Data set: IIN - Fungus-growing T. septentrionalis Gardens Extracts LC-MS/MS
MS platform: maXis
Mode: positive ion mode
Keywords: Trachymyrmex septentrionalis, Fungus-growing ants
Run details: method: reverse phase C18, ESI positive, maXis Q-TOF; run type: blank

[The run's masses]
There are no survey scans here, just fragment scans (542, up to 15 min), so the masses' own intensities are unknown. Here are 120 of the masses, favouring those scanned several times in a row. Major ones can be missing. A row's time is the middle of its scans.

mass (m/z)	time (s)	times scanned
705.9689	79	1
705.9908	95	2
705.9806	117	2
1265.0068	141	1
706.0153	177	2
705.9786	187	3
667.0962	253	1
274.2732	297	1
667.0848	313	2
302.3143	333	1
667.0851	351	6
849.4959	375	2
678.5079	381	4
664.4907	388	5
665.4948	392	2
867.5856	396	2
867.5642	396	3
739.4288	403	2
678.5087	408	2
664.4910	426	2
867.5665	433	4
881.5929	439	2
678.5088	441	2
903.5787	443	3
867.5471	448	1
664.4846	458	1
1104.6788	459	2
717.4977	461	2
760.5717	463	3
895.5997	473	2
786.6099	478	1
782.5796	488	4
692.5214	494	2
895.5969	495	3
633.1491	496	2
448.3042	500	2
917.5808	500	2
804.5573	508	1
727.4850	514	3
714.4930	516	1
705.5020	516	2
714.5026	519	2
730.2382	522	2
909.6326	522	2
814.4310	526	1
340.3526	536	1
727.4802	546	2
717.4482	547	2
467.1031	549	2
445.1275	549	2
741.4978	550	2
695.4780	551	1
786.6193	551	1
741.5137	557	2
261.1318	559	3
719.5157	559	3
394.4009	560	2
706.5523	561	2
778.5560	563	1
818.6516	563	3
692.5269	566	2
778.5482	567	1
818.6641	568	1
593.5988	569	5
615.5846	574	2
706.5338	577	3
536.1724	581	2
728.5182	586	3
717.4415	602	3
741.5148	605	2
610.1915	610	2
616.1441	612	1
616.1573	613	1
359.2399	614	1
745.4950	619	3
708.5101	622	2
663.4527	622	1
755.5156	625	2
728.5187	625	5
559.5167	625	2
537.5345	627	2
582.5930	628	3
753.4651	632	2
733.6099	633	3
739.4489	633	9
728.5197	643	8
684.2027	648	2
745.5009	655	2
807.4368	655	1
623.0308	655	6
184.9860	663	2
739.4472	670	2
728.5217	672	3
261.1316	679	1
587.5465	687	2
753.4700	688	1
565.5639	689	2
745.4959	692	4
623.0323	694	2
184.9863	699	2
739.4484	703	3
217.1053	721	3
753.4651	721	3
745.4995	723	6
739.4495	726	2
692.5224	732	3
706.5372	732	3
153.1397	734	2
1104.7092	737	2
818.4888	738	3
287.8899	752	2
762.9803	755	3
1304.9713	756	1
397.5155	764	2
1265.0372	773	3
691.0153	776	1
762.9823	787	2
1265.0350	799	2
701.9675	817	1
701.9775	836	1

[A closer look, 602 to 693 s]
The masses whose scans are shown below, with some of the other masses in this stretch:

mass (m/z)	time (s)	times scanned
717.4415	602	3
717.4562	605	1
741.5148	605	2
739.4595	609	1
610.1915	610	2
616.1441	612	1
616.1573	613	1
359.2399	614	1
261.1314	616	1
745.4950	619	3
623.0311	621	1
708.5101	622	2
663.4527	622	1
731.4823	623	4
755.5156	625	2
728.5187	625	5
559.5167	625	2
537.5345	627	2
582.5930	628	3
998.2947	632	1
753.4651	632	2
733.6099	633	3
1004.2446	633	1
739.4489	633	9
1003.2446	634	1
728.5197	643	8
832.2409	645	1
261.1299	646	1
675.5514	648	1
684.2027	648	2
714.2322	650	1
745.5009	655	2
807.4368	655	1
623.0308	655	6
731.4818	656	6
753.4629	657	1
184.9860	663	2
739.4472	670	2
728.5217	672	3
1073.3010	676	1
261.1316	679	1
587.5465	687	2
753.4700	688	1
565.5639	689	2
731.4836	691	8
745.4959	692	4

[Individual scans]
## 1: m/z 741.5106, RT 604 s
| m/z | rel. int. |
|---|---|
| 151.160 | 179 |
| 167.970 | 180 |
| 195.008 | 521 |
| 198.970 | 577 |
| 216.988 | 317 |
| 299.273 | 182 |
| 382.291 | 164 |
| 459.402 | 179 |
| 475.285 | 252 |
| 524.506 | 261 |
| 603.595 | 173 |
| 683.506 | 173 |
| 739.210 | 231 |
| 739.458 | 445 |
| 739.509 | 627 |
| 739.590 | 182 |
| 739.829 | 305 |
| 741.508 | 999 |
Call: No confident formula. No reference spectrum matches.

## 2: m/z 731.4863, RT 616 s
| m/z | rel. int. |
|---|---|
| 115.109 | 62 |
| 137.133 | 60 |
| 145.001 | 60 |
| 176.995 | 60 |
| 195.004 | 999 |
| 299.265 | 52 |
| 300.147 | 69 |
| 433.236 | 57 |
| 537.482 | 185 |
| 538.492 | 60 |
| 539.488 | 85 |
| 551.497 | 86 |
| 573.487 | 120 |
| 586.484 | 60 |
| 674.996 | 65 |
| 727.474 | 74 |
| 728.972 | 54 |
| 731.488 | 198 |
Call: Tentative composition C37H73NaO10P+.
Peak formulas, by exact mass:
  137.133: C10H17+
  145.001: C3H7NaO3P+
  573.487: C35H66NaO4+
  731.488: precursor

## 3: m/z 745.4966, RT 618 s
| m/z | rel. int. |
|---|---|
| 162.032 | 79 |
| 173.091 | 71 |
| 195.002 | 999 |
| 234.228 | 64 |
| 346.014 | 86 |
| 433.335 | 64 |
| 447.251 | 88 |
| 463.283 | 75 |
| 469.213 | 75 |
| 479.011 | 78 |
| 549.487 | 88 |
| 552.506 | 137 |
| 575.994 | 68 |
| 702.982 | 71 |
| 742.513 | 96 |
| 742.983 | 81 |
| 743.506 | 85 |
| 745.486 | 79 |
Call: Tentative composition C38H75NaO10P+.
Peak formulas, by exact mass:
  195.002: C3H9NaO6P+

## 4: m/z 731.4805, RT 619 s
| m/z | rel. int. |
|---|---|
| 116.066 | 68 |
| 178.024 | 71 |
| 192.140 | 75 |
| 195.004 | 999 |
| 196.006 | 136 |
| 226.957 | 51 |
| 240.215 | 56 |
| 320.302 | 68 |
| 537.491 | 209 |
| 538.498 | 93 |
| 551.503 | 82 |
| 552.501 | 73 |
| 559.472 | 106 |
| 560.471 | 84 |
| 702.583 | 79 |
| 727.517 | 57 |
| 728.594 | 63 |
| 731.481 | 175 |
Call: Tentative composition C37H73NaO10P+.
Peak formulas, by exact mass:
  537.491: C34H65O4+
  731.481: precursor

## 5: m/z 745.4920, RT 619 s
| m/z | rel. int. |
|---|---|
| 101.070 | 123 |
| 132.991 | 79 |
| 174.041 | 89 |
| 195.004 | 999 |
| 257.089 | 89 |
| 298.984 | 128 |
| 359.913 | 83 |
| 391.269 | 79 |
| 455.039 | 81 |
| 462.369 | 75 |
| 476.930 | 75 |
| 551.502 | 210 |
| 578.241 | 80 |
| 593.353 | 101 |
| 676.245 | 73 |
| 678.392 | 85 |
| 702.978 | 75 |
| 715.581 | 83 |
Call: Tentative composition C38H75NaO10P+.
Peak formulas, by exact mass:
  391.269: C20H39O7+

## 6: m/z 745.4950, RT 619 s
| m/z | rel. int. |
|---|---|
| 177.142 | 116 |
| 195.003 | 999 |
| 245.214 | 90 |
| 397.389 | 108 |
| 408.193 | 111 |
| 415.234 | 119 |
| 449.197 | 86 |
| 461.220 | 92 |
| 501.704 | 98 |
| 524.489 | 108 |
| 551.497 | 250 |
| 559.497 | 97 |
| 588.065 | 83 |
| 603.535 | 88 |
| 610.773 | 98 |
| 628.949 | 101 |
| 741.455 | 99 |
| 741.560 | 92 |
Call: Tentative composition C38H75NaO10P+.
Peak formulas, by exact mass:
  195.003: C3H9NaO6P+
  603.535: C37H72NaO4+

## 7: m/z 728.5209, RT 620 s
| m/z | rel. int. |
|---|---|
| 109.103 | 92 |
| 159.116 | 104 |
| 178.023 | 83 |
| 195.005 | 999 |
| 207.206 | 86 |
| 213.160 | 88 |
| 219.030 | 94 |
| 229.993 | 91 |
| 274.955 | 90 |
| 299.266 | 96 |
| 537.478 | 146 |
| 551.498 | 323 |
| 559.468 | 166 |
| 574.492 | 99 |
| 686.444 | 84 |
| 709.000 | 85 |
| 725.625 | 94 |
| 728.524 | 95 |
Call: No confident formula. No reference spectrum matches.

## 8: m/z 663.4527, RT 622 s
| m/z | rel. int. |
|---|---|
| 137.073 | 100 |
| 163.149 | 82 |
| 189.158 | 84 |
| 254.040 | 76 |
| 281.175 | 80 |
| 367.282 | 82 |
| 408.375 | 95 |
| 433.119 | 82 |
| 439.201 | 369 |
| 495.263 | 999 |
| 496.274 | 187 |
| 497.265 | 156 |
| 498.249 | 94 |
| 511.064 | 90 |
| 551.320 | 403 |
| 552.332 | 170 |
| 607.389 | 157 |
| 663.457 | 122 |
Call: Likely formula C42H63O4P ([M+H]+, ion C42H64O4P+). Class: Organic phosphoric acids and derivatives.
Structure candidates for C42H63O4P [M+H]+, most likely first:
  Tris(2,4-di-tert-butylphenyl)phosphate, CC(C)(C)c1ccc(OP(=O)(Oc2ccc(C(C)(C)C)cc2C(C)(C)C)Oc2ccc(C(C)(C)C)cc2C(C)(C)C)c(C(C)(C)C)c1 0.40
  tris(2,3-ditert-butylphenyl) phosphate, CC(C)(C)c1cccc(OP(=O)(Oc2cccc(C(C)(C)C)c2C(C)(C)C)Oc2cccc(C(C)(C)C)c2C(C)(C)C)c1C(C)(C)C 0.08
  tris(2,6-ditert-butylphenyl) phosphate, CC(C)(C)c1cccc(C(C)(C)C)c1OP(=O)(Oc1c(C(C)(C)C)cccc1C(C)(C)C)Oc1c(C(C)(C)C)cccc1C(C)(C)C 0.07
  tris(2,5-ditert-butylphenyl) phosphate, CC(C)(C)c1ccc(C(C)(C)C)c(OP(=O)(Oc2cc(C(C)(C)C)ccc2C(C)(C)C)Oc2cc(C(C)(C)C)ccc2C(C)(C)C)c1 0.04
  CC(C)(C)c1cc(OP(=O)(Oc2ccc(C(C)(C)C)cc2C(C)(C)C)Oc2ccc(C(C)(C)C)cc2C(C)(C)C)cc(C(C)(C)C)c1 0.04
  other 0.37
Peak formulas, by exact mass:
  163.149: C12H19+
  439.201: C26H32O4P+
  495.263: C30H40O4P+
  607.389: C38H56O4P+
  663.457: precursor

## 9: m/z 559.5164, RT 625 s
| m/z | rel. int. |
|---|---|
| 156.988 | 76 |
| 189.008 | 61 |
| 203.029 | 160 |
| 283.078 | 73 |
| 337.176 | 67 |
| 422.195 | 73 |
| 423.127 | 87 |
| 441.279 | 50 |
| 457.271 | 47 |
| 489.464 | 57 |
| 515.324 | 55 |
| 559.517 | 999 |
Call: Tentative composition C34H68N2NaO2+. Another ion of the same compound would help confirm this.

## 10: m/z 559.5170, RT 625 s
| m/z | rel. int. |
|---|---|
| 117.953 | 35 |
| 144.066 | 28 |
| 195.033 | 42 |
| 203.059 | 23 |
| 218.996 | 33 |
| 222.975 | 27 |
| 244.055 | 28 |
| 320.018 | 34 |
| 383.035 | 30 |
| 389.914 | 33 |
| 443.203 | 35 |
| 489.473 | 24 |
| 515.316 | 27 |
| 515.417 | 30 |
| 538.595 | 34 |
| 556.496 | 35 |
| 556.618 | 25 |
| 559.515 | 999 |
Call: Tentative composition C34H68N2NaO2+. Another ion of the same compound would help confirm this.

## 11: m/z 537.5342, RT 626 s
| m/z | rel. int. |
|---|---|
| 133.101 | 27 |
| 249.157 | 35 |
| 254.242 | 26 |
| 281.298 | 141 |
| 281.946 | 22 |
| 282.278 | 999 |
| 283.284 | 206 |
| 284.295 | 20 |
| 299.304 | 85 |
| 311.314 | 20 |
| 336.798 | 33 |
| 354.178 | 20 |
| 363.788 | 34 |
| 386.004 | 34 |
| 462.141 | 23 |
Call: Likely formula C34H68N2O2 ([M+H]+, ion C34H69N2O2+). This scan alone may not settle the call.
Peak formulas, by exact mass:
  282.278: C18H36NO+
  299.304: C18H39N2O+

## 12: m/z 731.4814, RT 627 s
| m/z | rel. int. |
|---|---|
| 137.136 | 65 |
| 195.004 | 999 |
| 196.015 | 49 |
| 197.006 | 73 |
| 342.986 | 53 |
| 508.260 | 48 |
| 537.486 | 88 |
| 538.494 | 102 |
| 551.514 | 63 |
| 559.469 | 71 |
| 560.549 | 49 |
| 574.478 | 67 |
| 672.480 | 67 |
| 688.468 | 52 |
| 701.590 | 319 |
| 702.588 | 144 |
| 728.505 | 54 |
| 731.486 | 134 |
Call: Tentative composition C37H73NaO10P+.

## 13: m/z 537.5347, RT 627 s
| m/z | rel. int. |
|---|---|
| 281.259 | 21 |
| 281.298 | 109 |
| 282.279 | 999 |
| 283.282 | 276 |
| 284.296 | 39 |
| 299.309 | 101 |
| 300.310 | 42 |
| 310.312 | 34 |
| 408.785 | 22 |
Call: Tentatively N-[2-(hexadecanoylamino)ethyl]hexadecanamide, CCCCCCCCCCCCCCCC(=O)NCCNC(=O)CCCCCCCCCCCCCCC or a related isomer (C34H68N2O2, [M+H]+). This scan alone may not settle the call.
Peak formulas, by exact mass:
  282.279: C18H36NO+

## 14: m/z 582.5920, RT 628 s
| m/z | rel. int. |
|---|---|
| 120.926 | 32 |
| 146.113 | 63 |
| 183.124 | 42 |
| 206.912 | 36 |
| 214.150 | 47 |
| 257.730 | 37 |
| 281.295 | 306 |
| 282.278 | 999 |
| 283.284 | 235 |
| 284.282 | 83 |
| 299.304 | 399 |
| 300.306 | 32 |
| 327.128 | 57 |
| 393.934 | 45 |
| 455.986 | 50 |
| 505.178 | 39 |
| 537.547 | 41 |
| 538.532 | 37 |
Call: Tentatively N-[2-(hexadecanoylamino)ethyl]octadecanamide, CCCCCCCCCCCCCCCCCC(=O)NCCNC(=O)CCCCCCCCCCCCCCC or a related isomer (C36H72N2O2, [M+NH4]+).
Peak formulas, by exact mass:
  281.295: C18H37N2+
  282.278: C18H36NO+
  299.304: C18H39N2O+

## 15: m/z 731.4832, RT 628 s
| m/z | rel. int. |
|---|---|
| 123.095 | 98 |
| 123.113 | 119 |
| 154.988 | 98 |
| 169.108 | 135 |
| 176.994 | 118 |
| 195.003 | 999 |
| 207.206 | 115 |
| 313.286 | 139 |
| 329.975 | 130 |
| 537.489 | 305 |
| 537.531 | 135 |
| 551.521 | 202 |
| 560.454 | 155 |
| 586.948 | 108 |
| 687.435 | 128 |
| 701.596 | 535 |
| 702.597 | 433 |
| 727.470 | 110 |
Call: Tentative composition C37H73NaO10P+.

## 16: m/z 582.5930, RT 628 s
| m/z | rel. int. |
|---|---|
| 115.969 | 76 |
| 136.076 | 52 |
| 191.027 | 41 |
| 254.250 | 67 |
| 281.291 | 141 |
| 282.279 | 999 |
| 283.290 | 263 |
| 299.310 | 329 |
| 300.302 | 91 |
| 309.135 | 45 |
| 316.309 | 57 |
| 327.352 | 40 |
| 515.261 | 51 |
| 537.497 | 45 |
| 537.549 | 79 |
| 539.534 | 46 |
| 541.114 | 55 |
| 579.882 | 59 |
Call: Tentatively N-[2-(hexadecanoylamino)ethyl]octadecanamide, CCCCCCCCCCCCCCCCCC(=O)NCCNC(=O)CCCCCCCCCCCCCCC or a related isomer (C36H72N2O2, [M+NH4]+). This scan alone may not settle the call.
Peak formulas, by exact mass:
  136.076: C8H10NO+
  254.250: C16H32NO+
  282.279: C18H36NO+
  300.302: C17H38N3O+

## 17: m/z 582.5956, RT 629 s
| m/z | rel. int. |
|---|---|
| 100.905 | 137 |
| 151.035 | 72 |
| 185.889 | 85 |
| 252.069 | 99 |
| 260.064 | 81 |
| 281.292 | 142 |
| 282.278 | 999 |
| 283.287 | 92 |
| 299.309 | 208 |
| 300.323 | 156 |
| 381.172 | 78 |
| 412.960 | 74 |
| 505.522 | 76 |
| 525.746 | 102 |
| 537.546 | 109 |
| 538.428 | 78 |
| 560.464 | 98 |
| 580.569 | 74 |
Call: Tentatively N-[2-(hexadecanoylamino)ethyl]octadecanamide, CCCCCCCCCCCCCCCCCC(=O)NCCNC(=O)CCCCCCCCCCCCCCC or a related isomer (C36H72N2O2, [M+NH4]+). This scan alone may not settle the call.
Peak formulas, by exact mass:
  282.278: C18H36NO+

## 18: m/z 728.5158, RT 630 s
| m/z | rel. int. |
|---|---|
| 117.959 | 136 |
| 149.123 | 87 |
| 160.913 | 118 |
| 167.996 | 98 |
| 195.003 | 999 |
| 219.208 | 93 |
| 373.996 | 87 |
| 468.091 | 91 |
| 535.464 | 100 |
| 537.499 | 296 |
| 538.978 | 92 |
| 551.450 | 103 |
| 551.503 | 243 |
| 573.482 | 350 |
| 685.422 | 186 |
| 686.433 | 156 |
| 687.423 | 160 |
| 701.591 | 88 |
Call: Tentative formulas, best first: C38H76NNaO8P+ 0.16. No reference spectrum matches.

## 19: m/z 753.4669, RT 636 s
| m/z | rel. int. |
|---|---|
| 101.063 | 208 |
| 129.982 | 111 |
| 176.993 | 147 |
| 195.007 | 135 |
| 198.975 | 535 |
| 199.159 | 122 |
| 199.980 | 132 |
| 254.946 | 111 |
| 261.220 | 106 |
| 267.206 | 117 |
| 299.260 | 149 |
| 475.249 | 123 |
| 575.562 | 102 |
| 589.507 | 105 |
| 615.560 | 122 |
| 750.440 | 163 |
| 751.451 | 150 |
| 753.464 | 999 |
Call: Tentative composition C39H71NaO10P+.

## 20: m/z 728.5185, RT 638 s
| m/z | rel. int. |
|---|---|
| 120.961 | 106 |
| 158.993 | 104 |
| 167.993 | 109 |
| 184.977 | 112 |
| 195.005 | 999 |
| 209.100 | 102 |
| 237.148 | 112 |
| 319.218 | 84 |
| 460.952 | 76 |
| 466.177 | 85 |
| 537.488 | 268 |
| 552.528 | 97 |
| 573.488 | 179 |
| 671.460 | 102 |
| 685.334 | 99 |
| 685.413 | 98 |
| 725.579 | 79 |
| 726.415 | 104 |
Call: Tentative formulas, best first: C38H76NNaO8P+ 0.25; C40H75NO8P+ 0.14. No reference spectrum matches.

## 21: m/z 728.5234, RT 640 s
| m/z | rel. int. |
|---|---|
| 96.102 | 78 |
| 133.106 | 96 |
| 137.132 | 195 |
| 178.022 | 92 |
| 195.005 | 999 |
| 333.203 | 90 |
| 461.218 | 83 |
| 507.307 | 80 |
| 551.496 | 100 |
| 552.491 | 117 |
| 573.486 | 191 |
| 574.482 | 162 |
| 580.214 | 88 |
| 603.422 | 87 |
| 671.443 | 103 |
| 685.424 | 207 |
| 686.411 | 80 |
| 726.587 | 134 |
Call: Mass differences fit C6H8O6 to 552.491. Fragments with one fitting formula: 137.132 C10H17+. No confident formula. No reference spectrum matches.

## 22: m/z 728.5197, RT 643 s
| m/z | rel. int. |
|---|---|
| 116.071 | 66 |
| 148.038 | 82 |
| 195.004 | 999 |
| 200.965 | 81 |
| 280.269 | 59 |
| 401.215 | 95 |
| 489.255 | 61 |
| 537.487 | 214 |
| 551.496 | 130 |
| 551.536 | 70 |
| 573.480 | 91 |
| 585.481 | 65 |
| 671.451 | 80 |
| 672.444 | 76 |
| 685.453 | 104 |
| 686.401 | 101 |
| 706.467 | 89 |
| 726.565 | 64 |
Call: Fragments with one fitting formula: 116.071 C5H10NO2+. Tentative formulas, best first: C40H75NO8P+ 0.30; C38H76NNaO8P+ 0.11. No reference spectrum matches.

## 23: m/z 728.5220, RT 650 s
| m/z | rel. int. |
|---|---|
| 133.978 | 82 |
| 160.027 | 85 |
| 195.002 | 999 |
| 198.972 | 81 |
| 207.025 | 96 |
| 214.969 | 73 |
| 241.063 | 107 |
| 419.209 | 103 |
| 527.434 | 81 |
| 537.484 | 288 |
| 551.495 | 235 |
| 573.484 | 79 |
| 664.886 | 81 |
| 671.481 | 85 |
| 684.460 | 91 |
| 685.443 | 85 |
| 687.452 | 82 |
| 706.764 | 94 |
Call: Tentative formulas, best first: C38H76NNaO8P+ 0.15. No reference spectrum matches.

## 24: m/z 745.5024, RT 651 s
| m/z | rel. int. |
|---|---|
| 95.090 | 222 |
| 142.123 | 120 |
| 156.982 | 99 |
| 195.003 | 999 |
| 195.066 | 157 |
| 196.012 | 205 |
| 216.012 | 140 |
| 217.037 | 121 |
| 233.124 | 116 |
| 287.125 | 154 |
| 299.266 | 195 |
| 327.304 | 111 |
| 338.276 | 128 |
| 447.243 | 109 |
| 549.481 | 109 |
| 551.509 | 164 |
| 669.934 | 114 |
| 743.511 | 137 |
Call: Tentative composition C38H75NaO10P+.
Peak formulas, by exact mass:
  195.003: C3H9NaO6P+
  195.066: C10H11O4+

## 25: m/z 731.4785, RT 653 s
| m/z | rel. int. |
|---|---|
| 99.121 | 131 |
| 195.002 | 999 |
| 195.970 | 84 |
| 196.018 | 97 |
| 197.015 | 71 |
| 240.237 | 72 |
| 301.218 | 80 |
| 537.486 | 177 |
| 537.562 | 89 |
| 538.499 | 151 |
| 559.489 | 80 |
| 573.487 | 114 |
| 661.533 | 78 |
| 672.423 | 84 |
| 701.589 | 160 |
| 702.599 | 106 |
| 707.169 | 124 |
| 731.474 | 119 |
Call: Tentative composition C37H73NaO10P+.
Peak formulas, by exact mass:
  195.002: C3H9NaO6P+
  301.218: C20H29O2+
  573.487: C35H66NaO4+

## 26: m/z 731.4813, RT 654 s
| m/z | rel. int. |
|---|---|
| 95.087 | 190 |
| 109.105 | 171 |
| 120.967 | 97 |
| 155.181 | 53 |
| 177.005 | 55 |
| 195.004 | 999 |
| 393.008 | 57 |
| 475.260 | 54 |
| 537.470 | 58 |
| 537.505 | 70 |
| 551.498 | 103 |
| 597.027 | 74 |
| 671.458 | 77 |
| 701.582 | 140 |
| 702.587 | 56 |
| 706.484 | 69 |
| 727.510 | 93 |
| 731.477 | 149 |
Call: Tentative composition C37H73NaO10P+.
Peak formulas, by exact mass:
  95.087: C7H11+
  155.181: C11H23+
  671.458: C35H69NaO8P+
  731.477: precursor

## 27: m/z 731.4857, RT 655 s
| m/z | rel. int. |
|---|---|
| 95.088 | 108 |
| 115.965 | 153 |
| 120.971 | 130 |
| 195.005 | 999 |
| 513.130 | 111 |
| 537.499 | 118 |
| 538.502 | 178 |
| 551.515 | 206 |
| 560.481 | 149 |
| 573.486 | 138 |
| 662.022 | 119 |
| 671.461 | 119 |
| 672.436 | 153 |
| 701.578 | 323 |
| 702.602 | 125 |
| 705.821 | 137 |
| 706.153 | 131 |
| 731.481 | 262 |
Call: Tentative composition C37H73NaO10P+.
Peak formulas, by exact mass:
  573.486: C35H66NaO4+
  671.461: C35H69NaO8P+
  731.481: precursor

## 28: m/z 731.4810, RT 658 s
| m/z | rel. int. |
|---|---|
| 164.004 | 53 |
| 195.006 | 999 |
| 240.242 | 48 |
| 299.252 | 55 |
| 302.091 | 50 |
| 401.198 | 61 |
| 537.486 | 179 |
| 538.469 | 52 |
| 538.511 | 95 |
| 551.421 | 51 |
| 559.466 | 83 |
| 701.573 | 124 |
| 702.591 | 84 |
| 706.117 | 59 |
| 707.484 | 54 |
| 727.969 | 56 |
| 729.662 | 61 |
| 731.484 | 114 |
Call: Tentative composition C37H73NaO10P+.
Peak formulas, by exact mass:
  551.421: C31H61NaO4P+
  731.484: precursor

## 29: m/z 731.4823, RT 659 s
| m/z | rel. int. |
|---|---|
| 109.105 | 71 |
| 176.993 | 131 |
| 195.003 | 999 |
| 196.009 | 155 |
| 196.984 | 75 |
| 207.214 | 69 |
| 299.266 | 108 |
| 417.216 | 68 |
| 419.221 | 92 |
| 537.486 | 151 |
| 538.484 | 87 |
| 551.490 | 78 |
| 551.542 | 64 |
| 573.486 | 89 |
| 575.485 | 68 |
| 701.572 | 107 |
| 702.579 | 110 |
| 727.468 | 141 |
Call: Tentative composition C37H73NaO10P+.
Peak formulas, by exact mass:
  176.993: C3H7NaO5P+
  551.542: C36H71O3+
  573.486: C35H66NaO4+
  575.485: C33H67O7+

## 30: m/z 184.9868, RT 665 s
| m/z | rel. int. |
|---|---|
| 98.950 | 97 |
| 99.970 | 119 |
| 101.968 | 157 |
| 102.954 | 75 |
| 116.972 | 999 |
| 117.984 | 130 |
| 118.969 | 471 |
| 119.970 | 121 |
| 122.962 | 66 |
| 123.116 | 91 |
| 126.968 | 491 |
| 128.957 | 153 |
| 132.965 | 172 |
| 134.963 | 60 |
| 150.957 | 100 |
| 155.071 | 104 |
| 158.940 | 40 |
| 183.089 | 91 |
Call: Likely inorganic or metal-containing ion. This scan alone may not settle the call.

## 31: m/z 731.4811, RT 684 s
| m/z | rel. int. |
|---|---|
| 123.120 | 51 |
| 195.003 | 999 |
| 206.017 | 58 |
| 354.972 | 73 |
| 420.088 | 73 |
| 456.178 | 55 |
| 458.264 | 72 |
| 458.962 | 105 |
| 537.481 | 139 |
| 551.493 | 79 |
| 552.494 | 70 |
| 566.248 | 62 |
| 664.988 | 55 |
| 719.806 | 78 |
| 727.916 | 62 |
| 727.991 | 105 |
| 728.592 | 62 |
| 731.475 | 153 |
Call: Likely formula C37H73O10P ([M+Na]+, ion C37H73NaO10P+).
Peak formulas, by exact mass:
  195.003: C3H9NaO6P+
  731.475: precursor

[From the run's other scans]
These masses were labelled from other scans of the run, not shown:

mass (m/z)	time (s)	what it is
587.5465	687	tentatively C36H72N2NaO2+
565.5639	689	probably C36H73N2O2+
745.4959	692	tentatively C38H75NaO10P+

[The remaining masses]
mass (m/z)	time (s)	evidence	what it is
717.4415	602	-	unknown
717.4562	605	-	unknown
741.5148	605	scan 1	unknown
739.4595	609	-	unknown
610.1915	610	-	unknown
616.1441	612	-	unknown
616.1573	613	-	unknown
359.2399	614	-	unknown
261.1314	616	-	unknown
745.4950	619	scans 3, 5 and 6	tentatively C38H75NaO10P+
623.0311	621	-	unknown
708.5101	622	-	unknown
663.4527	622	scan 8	probably C42H63O4P [M+H]+
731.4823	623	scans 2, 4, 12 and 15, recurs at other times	tentatively C37H73NaO10P+ (perhaps background, or a peak's tail)
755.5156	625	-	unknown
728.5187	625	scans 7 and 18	unknown
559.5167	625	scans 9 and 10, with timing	probably [M+Na]+ of the molecule that gives 537.5345 (tentatively N-[2-(hexadecanoylamino)ethyl]hexadecanamide or an isomer), usually a lab contaminant
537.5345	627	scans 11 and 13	tentatively N-[2-(hexadecanoylamino)ethyl]hexadecanamide or an isomer, C34H68N2O2 [M+H]+, usually a lab contaminant
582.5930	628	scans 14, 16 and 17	tentatively N-[2-(hexadecanoylamino)ethyl]octadecanamide or an isomer, C36H72N2O2 [M+NH4]+, usually a lab contaminant
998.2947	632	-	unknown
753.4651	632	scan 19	tentatively C39H71NaO10P+
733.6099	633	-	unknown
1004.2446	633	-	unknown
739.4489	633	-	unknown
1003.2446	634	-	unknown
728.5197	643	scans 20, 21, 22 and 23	unknown
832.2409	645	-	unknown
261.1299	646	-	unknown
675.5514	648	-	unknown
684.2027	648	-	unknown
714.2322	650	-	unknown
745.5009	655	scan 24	tentatively C38H75NaO10P+
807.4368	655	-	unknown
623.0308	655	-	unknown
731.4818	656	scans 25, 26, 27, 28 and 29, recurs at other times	tentatively C37H73NaO10P+ (perhaps background, or a peak's tail)
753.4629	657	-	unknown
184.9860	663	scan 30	probably an inorganic or metal-containing ion
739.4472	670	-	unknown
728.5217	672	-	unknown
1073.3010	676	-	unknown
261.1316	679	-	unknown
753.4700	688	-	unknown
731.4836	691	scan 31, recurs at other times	probably C37H73O10P [M+Na]+ (perhaps background, or a peak's tail)

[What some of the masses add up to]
- At 627 s, 2 masses probably come from one molecule, tentatively N-[2-(hexadecanoylamino)ethyl]hexadecanamide or an isomer (C34H68N2O2), usually a lab contaminant: 537.5345 [M+H]+ and 559.5167 [M+Na]+.